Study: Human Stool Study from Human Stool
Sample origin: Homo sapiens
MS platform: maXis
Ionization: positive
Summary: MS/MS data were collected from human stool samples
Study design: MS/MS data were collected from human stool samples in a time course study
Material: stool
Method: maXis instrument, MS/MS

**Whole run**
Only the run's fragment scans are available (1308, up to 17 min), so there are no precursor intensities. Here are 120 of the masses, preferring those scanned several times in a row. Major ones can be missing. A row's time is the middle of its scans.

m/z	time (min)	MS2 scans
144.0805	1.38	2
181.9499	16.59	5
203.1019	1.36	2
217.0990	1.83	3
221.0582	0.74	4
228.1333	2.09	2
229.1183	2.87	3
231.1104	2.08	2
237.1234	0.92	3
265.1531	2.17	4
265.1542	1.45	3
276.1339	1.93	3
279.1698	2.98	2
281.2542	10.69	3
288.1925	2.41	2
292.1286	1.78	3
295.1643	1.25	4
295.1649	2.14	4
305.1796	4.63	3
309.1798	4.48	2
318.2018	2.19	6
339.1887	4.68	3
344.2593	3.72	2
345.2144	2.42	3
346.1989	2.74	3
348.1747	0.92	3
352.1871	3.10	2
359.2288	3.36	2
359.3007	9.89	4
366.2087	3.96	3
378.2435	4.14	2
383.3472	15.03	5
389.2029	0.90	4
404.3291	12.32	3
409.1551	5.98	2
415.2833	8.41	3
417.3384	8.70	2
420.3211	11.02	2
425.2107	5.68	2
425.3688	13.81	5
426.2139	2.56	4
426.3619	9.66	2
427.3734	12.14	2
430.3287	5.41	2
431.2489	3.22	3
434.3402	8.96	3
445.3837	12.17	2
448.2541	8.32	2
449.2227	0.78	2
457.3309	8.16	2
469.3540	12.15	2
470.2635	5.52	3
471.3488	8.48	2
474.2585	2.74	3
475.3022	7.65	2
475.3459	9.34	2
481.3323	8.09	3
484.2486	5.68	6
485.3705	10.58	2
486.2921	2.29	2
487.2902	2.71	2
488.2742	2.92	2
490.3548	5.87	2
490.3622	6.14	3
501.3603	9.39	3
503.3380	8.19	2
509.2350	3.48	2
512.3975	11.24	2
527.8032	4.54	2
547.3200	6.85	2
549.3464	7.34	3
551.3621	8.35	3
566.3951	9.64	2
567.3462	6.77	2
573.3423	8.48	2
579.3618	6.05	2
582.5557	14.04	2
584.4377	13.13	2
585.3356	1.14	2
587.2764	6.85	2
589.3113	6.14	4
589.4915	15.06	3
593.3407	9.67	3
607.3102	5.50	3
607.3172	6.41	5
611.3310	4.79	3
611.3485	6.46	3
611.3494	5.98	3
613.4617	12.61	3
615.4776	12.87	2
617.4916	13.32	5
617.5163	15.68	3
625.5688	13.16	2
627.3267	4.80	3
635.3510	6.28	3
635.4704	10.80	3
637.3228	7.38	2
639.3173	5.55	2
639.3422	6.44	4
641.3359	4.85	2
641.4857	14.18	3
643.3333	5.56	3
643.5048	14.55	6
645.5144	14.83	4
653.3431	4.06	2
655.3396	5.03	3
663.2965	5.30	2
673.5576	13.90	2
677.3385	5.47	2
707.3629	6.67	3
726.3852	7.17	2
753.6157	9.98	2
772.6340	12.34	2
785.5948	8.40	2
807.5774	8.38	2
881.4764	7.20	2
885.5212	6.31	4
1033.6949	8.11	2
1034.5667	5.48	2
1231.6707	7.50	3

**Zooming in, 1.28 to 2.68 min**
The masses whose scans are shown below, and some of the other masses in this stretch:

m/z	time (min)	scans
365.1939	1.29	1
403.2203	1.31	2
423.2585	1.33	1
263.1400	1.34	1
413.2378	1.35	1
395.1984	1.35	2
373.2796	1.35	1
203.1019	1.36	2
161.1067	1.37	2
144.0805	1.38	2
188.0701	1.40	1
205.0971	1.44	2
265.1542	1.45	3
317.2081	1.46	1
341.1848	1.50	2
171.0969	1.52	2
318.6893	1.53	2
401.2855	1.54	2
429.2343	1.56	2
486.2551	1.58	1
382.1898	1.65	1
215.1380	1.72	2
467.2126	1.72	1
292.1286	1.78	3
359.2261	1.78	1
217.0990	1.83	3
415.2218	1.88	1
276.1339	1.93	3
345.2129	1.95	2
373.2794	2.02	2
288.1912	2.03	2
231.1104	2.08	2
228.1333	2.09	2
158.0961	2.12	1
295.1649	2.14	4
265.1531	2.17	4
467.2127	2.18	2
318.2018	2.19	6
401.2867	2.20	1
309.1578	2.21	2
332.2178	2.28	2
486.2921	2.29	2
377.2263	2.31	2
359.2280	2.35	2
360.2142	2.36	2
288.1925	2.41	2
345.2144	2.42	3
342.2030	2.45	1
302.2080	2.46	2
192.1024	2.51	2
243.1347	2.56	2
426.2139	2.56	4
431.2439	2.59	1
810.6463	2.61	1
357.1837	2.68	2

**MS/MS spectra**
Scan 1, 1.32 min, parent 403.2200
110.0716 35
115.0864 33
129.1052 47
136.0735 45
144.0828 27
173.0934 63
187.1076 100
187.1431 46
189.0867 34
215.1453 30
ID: Small ions: 115.0864 C5H11N2O+. No formula scored well. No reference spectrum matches.

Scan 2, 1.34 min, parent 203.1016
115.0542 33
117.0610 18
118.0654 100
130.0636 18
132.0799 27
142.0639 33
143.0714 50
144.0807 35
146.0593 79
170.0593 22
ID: Candidate ion formulas, none certain: C8H15N2O4+, score 0.27. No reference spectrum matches.

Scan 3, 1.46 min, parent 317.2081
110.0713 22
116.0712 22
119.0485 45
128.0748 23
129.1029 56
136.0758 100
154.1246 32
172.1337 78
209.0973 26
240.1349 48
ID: Small ions: 154.1246 C9H16NO+, 116.0712 C5H10NO2+. No formula scored well. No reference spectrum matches.

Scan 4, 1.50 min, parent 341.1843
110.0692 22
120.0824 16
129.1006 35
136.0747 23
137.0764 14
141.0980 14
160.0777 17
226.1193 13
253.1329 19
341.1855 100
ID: Ion formula probably C20H25N2O3+. A better scan would help confirm this.

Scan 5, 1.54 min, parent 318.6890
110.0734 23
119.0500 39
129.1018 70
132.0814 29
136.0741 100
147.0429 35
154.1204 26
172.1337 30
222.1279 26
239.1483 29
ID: No formula scored well. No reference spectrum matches.

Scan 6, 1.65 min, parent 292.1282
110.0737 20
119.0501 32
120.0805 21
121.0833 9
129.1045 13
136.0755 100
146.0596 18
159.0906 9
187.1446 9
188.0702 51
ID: Candidate ion formulas, none certain: C14H18N3O4+, score 0.52. The first would be C14H17N3O4 as [M+H]+. Under C14H18N3O4+: fragments: 188.0702 C11H10NO2+, 159.0906 C10H11N2+, 146.0596 C9H8NO+, 136.0755 C8H10NO+, 119.0501 C8H7O+. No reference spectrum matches.

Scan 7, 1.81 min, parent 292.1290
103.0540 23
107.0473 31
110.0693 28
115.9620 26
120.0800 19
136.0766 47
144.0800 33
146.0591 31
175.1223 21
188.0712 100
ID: Candidate ion formulas, none certain: C14H18N3O4+, score 0.43; C12H23NO5P+, score 0.11. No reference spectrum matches.

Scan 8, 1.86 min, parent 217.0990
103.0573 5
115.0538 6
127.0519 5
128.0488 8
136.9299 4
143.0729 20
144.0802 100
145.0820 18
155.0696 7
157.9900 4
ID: Ion formula probably C12H13N2O2+. Estimated probability 0.84.
Fragment ions:
  144.0802 C10H10N+ (loss of C2H3NO2)
  128.0488 C9H6N+ (loss of C3H7NO2)
  127.0519 C5H7N2O2+ (loss of C7H6)
  115.0538 C9H7+

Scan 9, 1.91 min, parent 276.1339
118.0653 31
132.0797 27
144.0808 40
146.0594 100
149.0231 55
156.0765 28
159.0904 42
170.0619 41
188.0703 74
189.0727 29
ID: Ion formula probably C14H18N3O3+. Estimated probability 0.59. Likely class: Carboxylic acids and derivatives.
Structure candidates for C14H17N3O3 [M+H]+, most likely first:
  34% Alanyl-tryptophan, CC(N)C(=O)NC(Cc1c[nH]c2ccccc12)C(=O)O
  5% CNCC(=O)NC(Cc1c[nH]c2ccccc12)C(=O)O
  5% tryptophylalanine, CC(NC(=O)C(N)Cc1c[nH]c2ccccc12)C(=O)O
  56% none of these
Fragment ions:
  188.0703 C11H10NO2+ (loss of C3H8N2O)
  170.0619 C11H8NO+
  159.0904 C10H11N2+
  156.0765 C6H10N3O2+
  149.0231 C8H5O3+
  146.0594 C9H8NO+
  144.0808 C10H10N+
  132.0797 C9H10N+
  118.0653 C8H8N+

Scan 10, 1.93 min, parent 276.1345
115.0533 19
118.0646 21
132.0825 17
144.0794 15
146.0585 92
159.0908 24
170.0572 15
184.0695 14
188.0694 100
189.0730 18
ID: Likely formula C14H17N3O3 ([M+H]+, ion C14H18N3O3+). Estimated probability 0.76.
Fragment ions:
  188.0694 C11H10NO2+ (loss of C3H8N2O)
  170.0572 C6H8N3O3+
  159.0908 C10H11N2+
  146.0585 C9H8NO+
  144.0794 C10H10N+
  132.0825 C9H10N+
  118.0646 C8H8N+
  115.0533 C9H7+

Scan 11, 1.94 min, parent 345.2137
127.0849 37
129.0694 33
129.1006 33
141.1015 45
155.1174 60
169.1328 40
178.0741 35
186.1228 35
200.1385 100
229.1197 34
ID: Candidate ion formulas, none certain: C15H29N4O5+, score 0.08. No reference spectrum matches.

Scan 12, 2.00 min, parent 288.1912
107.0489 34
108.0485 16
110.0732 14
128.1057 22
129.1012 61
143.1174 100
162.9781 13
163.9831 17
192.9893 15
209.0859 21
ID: Candidate ion formulas, none certain: C13H26N3O4+, score 0.72. The first would be C13H25N3O4 as [M+H]+. Under C13H26N3O4+: peaks explained: 143.1174 C7H15N2O+, 129.1012 C6H13N2O+, 128.1057 C7H14NO+, 107.0489 C7H7O+. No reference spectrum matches.

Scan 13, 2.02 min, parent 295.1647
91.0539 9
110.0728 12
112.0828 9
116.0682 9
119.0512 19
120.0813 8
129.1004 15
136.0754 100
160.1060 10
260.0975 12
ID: Likely formula C15H22N2O4 ([M+H]+, ion C15H23N2O4+). Estimated probability 0.85. Likely class: Carboxylic acids and derivatives.
Fragment ions:
  136.0754 C8H10NO+
  91.0539 C7H7+

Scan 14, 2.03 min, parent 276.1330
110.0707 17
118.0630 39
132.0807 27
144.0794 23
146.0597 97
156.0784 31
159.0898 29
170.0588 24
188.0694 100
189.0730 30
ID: Ion formula probably C14H18N3O3+. Estimated probability 0.59.
Structure candidates for C14H17N3O3 [M+H]+, most likely first:
  40% Alanyl-tryptophan, CC(N)C(=O)NC(Cc1c[nH]c2ccccc12)C(=O)O
  60% none of these
Fragment ions:
  188.0694 C11H10NO2+ (loss of C3H8N2O)
  170.0588 C11H8NO+
  146.0597 C9H8NO+
  144.0794 C10H10N+
  132.0807 C9H10N+
  110.0707 C5H8N3+

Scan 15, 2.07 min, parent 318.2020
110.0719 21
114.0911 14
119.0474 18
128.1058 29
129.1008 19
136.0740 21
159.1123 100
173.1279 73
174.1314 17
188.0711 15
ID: Ion formula probably C14H28N3O5+. Estimated probability 0.76.
Structure candidates for C14H27N3O5 [M+H]+, most likely first:
  5% Ser-Val-Ile, CCC(C)C(NC(=O)C(NC(=O)C(N)CO)C(C)C)C(=O)O
  4% Ser-Val-Leu, CC(C)CC(NC(=O)C(NC(=O)C(N)CO)C(C)C)C(=O)O
  3% Val-Ser-Ile, CCC(C)C(NC(=O)C(CO)NC(=O)C(N)C(C)C)C(=O)O
  88% none of these
Fragment ions:
  173.1279 C8H17N2O2+
  159.1123 C7H15N2O2+
  136.0740 C8H10NO+
  129.1008 C6H13N2O+
  128.1058 C7H14NO+
  114.0911 C6H12NO+
  110.0719 C5H8N3+

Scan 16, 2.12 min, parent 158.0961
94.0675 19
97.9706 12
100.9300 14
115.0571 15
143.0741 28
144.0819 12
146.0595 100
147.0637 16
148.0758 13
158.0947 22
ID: Ion formula C11H12N+; adduct and structure open. A better scan would help confirm this. Much of the strong signal is not assigned to this ion.

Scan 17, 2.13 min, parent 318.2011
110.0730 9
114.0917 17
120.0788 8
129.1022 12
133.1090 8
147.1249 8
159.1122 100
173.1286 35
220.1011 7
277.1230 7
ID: Likely formula C14H27N3O5 ([M+H]+, ion C14H28N3O5+). A better scan would help confirm this. Estimated probability 0.73.
Fragment ions:
  173.1286 C8H17N2O2+
  159.1122 C7H15N2O2+
  129.1022 C6H13N2O+
  114.0917 C6H12NO+

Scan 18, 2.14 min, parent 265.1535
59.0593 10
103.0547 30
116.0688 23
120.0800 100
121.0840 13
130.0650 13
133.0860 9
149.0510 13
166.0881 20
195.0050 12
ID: Likely formula C14H20N2O3 ([M+H]+, ion C14H21N2O3+). Estimated probability 0.79. Likely class: Carboxylic acids and derivatives.
Fragment ions:
  166.0881 C9H12NO2+ (loss of C5H9NO)
  130.0650 C9H8N+
  103.0547 C8H7+
  59.0593 C2H7N2+

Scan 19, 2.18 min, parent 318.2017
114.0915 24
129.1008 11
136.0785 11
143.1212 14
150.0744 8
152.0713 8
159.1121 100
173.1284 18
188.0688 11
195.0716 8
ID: Likely formula C14H27N3O5 ([M+H]+, ion C14H28N3O5+). Estimated probability 0.78. Likely class: Carboxylic acids and derivatives.
Structure candidates for C14H27N3O5 [M+H]+, most likely first:
  5% Ser-Val-Leu, CC(C)CC(NC(=O)C(NC(=O)C(N)CO)C(C)C)C(=O)O
  4% Val-Ser-Ile, CCC(C)C(NC(=O)C(CO)NC(=O)C(N)C(C)C)C(=O)O
  3% Ser-Val-Ile, CCC(C)C(NC(=O)C(NC(=O)C(N)CO)C(C)C)C(=O)O
  88% none of these
Fragment ions:
  173.1284 C8H17N2O2+
  159.1121 C7H15N2O2+
  152.0713 C8H10NO2+
  150.0744 C5H12NO4+
  129.1008 C6H13N2O+
  114.0915 C6H12NO+

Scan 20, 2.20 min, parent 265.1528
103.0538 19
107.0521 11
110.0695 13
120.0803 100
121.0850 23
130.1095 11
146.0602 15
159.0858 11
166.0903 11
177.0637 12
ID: Likely formula C14H20N2O3 ([M+H]+, ion C14H21N2O3+). A better scan would help confirm this. Estimated probability 0.73.
Fragment ions:
  146.0602 C9H8NO+
  103.0538 C8H7+

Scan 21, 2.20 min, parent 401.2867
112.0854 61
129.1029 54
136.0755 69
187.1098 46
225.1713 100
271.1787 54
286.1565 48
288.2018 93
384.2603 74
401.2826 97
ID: Mass differences fit NH3 to 384.2603. No formula scored well. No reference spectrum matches.

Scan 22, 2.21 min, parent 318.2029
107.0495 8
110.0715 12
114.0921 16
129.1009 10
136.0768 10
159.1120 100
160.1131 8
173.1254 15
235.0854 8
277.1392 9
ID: Ion formula probably C14H28N3O5+. A better scan would help confirm this. Estimated probability 0.88.
Structure candidates for C14H27N3O5 [M+H]+, most likely first:
  6% Ser-Val-Leu, CC(C)CC(NC(=O)C(NC(=O)C(N)CO)C(C)C)C(=O)O
  5% Val-Ser-Ile, CCC(C)C(NC(=O)C(CO)NC(=O)C(N)C(C)C)C(=O)O
  5% Ser-Val-Ile, CCC(C)C(NC(=O)C(NC(=O)C(N)CO)C(C)C)C(=O)O
  84% none of these
Fragment ions:
  159.1120 C7H15N2O2+
  136.0768 C8H10NO+
  129.1009 C6H13N2O+
  114.0921 C6H12NO+
  110.0715 C5H8N3+
  107.0495 C7H7O+

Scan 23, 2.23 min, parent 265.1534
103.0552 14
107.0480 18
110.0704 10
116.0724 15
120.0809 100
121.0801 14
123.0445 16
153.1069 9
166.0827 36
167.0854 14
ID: Likely formula C14H20N2O3 ([M+H]+, ion C14H21N2O3+). A better scan would help confirm this. Estimated probability 0.73.
Fragment ions:
  123.0445 C7H7O2+
  116.0724 C5H10NO2+
  107.0480 C7H7O+
  103.0552 C8H7+

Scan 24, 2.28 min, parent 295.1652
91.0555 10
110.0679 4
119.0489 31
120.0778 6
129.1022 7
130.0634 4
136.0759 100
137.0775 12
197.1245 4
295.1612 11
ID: Likely H-Tyr-Leu-OH, CC(C)CC(NC(=O)C(N)Cc1ccc(O)cc1)C(=O)O or a close isomer (C15H22N2O4, [M+H]+). Estimated probability 0.89.
Structure candidates for C15H22N2O4 [M+H]+, most likely first:
  38% H-Tyr-Leu-OH, CC(C)CC(NC(=O)C(N)Cc1ccc(O)cc1)C(=O)O
  9% H-Tyr-Ile-OH, CCC(C)C(NC(=O)C(N)Cc1ccc(O)cc1)C(=O)O
  53% none of these
Fragment ions:
  136.0759 C8H10NO+
  130.0634 C9H8N+
  129.1022 C6H13N2O+
  119.0489 C8H7O+
  91.0555 C7H7+

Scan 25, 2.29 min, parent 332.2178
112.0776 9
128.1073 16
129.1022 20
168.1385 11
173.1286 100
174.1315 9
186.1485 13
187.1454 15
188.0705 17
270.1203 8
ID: Likely formula C15H29N3O5 ([M+H]+, ion C15H30N3O5+). A better scan would help confirm this. Estimated probability 0.89.
Fragment ions:
  187.1454 C9H19N2O2+
  186.1485 C10H20NO2+
  173.1286 C8H17N2O2+
  168.1385 C10H18NO+
  129.1022 C6H13N2O+
  128.1073 C7H14NO+
  112.0776 C6H10NO+

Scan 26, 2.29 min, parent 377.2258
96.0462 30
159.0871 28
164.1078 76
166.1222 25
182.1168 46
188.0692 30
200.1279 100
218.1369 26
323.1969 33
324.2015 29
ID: Mass differences fit 3 H2O to 323.1969. Small ions: 96.0462 C5H6NO+. No formula scored well. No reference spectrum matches.

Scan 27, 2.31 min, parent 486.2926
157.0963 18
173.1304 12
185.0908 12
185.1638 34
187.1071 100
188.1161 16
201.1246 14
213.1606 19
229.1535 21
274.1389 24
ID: Likely formula C22H39N5O7 ([M+H]+, ion C22H40N5O7+). Estimated probability 0.84. Likely class: Polypeptides. A better scan would help confirm this.
Structure candidates for C22H39N5O7 [M+H]+, most likely first:
  28% CC(C)CC(NC(=O)C(N)C(C)C)C(=O)NC(CO)C(=O)N1CCCC1C(=O)NC(C)C(=O)O
  4% CCC(C)C(NC(=O)C(N)C(C)C)C(=O)NC(CO)C(=O)N1CCCC1C(=O)NC(C)C(=O)O (in silico)
  68% none of these
Fragment ions:
  229.1535 C11H21N2O3+
  213.1606 C11H21N2O2+
  201.1246 C9H17N2O3+
  187.1071 C8H15N2O3+
  185.1638 C10H21N2O+
  173.1304 C8H17N2O2+
  157.0963 C7H13N2O2+

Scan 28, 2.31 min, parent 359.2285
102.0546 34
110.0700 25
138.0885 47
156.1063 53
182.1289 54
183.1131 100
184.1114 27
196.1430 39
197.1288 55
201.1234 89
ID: Small ions: 102.0546 C4H8NO2+. Candidate ion formulas, none certain: C16H31N4O5+, score 0.09. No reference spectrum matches.

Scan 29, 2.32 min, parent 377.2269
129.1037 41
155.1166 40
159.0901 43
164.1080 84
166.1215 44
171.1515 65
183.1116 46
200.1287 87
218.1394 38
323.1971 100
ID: Mass differences fit 3 H2O to 323.1971. No formula scored well. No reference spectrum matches.

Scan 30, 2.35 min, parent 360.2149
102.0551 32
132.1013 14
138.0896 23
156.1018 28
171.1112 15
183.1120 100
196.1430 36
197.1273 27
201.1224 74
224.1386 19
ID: Likely formula C16H29N3O6 ([M+H]+, ion C16H30N3O6+). Estimated probability 0.87.
Fragment ions:
  224.1386 C11H18N3O2+
  201.1224 C9H17N2O3+
  197.1273 C10H17N2O2+
  196.1430 C10H18N3O+
  183.1120 C9H15N2O2+
  171.1112 C8H15N2O2+
  156.1018 C8H14NO2+
  138.0896 C8H12NO+
  132.1013 C6H14NO2+
  102.0551 C4H8NO2+

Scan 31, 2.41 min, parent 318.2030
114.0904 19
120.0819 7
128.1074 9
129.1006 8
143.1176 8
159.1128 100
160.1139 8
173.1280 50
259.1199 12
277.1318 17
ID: Likely formula C14H27N3O5 ([M+H]+, ion C14H28N3O5+). Estimated probability 0.73. Likely class: Carboxylic acids and derivatives.
Structure candidates for C14H27N3O5 [M+H]+, most likely first:
  7% Val-Ser-Ile, CCC(C)C(NC(=O)C(CO)NC(=O)C(N)C(C)C)C(=O)O
  6% Ser-Val-Ile, CCC(C)C(NC(=O)C(NC(=O)C(N)CO)C(C)C)C(=O)O
  87% none of these
Fragment ions:
  173.1280 C8H17N2O2+
  159.1128 C7H15N2O2+
  143.1176 C7H15N2O+
  129.1006 C6H13N2O+
  128.1074 C7H14NO+
  114.0904 C6H12NO+

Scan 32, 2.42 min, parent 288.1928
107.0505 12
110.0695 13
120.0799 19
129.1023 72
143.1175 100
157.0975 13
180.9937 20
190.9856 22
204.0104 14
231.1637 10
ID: Ion formula probably C13H26N3O4+. Estimated probability 0.54. Likely class: Carboxylic acids and derivatives.
Structure candidates for C13H25N3O4 [M+H]+, most likely first:
  7% Gly-Ile-Val, CCC(C)C(NC(=O)CN)C(=O)NC(C(=O)O)C(C)C
  4% Ala-Val-Val, CC(N)C(=O)NC(C(=O)NC(C(=O)O)C(C)C)C(C)C
  4% Gly-Val-Ile, CCC(C)C(NC(=O)C(NC(=O)CN)C(C)C)C(=O)O
  4% Gly-Val-Leu, CC(C)CC(NC(=O)C(NC(=O)CN)C(C)C)C(=O)O
  3% Gly-Leu-Val, CC(C)CC(NC(=O)CN)C(=O)NC(C(=O)O)C(C)C
  78% none of these
Fragment ions:
  157.0975 C7H13N2O2+
  143.1175 C7H15N2O+
  129.1023 C6H13N2O+
  110.0695 C5H8N3+
  107.0505 C7H7O+

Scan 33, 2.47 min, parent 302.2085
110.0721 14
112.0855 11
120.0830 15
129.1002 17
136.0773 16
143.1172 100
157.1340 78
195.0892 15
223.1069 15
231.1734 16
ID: Ion formula probably C14H28N3O4+. Estimated probability 0.52.
Structure candidates for C14H27N3O4 [M+H]+, most likely first:
  6% Ala-Val-Leu, CC(C)CC(NC(=O)C(NC(=O)C(C)N)C(C)C)C(=O)O
  5% Gly-Ile-Ile, CCC(C)C(NC(=O)C(NC(=O)CN)C(C)CC)C(=O)O
  5% Ala-Val-Ile, CCC(C)C(NC(=O)C(NC(=O)C(C)N)C(C)C)C(=O)O
  5% Ala-Leu-Val, CC(C)CC(NC(=O)C(C)N)C(=O)NC(C(=O)O)C(C)C
  4% Gly-Ile-Leu, CCC(C)C(NC(=O)CN)C(=O)NC(CC(C)C)C(=O)O
  75% none of these
Fragment ions:
  157.1340 C8H17N2O+
  143.1172 C7H15N2O+
  136.0773 C8H10NO+
  112.0855 C5H10N3+
  110.0721 C5H8N3+

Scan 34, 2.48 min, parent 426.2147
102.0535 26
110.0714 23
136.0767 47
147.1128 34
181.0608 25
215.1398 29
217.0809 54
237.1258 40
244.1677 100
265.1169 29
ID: Small ions: 102.0535 C4H8NO2+. No formula scored well. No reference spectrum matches.

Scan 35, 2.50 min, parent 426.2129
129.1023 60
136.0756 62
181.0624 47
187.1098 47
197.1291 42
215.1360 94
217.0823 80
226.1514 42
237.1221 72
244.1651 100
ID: No formula scored well. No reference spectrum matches.

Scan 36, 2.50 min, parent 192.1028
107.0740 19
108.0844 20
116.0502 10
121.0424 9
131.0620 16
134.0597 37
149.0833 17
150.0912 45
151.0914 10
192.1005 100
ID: Ion formula probably C11H14NO2+.

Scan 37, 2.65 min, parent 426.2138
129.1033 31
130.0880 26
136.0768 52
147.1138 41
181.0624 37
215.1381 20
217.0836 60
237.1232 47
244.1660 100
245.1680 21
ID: Small ions: 130.0880 C6H12NO2+. No formula scored well. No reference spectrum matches.

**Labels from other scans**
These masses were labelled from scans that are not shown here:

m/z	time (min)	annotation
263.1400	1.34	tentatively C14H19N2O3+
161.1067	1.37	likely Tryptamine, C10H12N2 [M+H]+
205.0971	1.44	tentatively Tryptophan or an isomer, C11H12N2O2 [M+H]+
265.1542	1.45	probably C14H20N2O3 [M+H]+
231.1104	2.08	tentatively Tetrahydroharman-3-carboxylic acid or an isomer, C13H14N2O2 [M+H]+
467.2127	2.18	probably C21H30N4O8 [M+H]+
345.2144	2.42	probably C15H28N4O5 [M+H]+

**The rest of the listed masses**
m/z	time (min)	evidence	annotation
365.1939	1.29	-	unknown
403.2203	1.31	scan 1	unknown
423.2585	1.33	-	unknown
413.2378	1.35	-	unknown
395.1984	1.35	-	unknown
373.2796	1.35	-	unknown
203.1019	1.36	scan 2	unknown
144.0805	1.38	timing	probably [M+H-NH3]+ of the molecule that gives 161.1067 (likely Tryptamine)
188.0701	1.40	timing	probably [M+H-NH3]+ of the molecule that gives 205.0971 (tentatively Tryptophan or an isomer)
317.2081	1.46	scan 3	unknown
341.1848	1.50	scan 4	tentatively C20H25N2O3+
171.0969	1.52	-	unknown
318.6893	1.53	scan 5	unknown
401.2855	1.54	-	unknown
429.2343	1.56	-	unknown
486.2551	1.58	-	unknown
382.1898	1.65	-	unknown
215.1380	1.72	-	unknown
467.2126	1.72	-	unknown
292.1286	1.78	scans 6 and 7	unknown
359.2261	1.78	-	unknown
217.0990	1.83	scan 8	tentatively C12H13N2O2+
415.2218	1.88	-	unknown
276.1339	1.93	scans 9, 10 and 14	probably C14H17N3O3 [M+H]+
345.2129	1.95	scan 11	unknown
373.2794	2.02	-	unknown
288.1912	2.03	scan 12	unknown
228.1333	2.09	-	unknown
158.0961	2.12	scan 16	probably C11H12N+ (the spectrum may be mixed)
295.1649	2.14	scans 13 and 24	likely H-Tyr-Leu-OH or an isomer, C15H22N2O4 [M+H]+
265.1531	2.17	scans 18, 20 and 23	probably C14H20N2O3 [M+H]+
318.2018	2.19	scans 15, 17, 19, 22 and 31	probably C14H27N3O5 [M+H]+
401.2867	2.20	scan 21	unknown
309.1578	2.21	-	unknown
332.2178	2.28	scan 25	probably C15H29N3O5 [M+H]+
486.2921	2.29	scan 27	probably C22H39N5O7 [M+H]+
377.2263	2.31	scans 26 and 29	unknown
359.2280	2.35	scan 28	unknown
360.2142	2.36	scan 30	probably C16H29N3O6 [M+H]+
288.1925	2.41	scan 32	tentatively C13H26N3O4+
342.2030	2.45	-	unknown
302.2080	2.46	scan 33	tentatively C14H28N3O4+
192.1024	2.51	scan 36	tentatively C11H14NO2+
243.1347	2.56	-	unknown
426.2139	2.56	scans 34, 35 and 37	unknown
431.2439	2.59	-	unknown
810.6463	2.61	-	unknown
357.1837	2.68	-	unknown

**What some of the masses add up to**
- At 1.37 min, 2 masses probably come from one molecule, likely Tryptamine (C10H12N2): 161.1067 [M+H]+ and 144.0805 [M+H-NH3]+.
- At 1.44 min, 2 masses probably come from one molecule, tentatively Tryptophan or an isomer (C11H12N2O2): 205.0971 [M+H]+ and 188.0701 [M+H-NH3]+.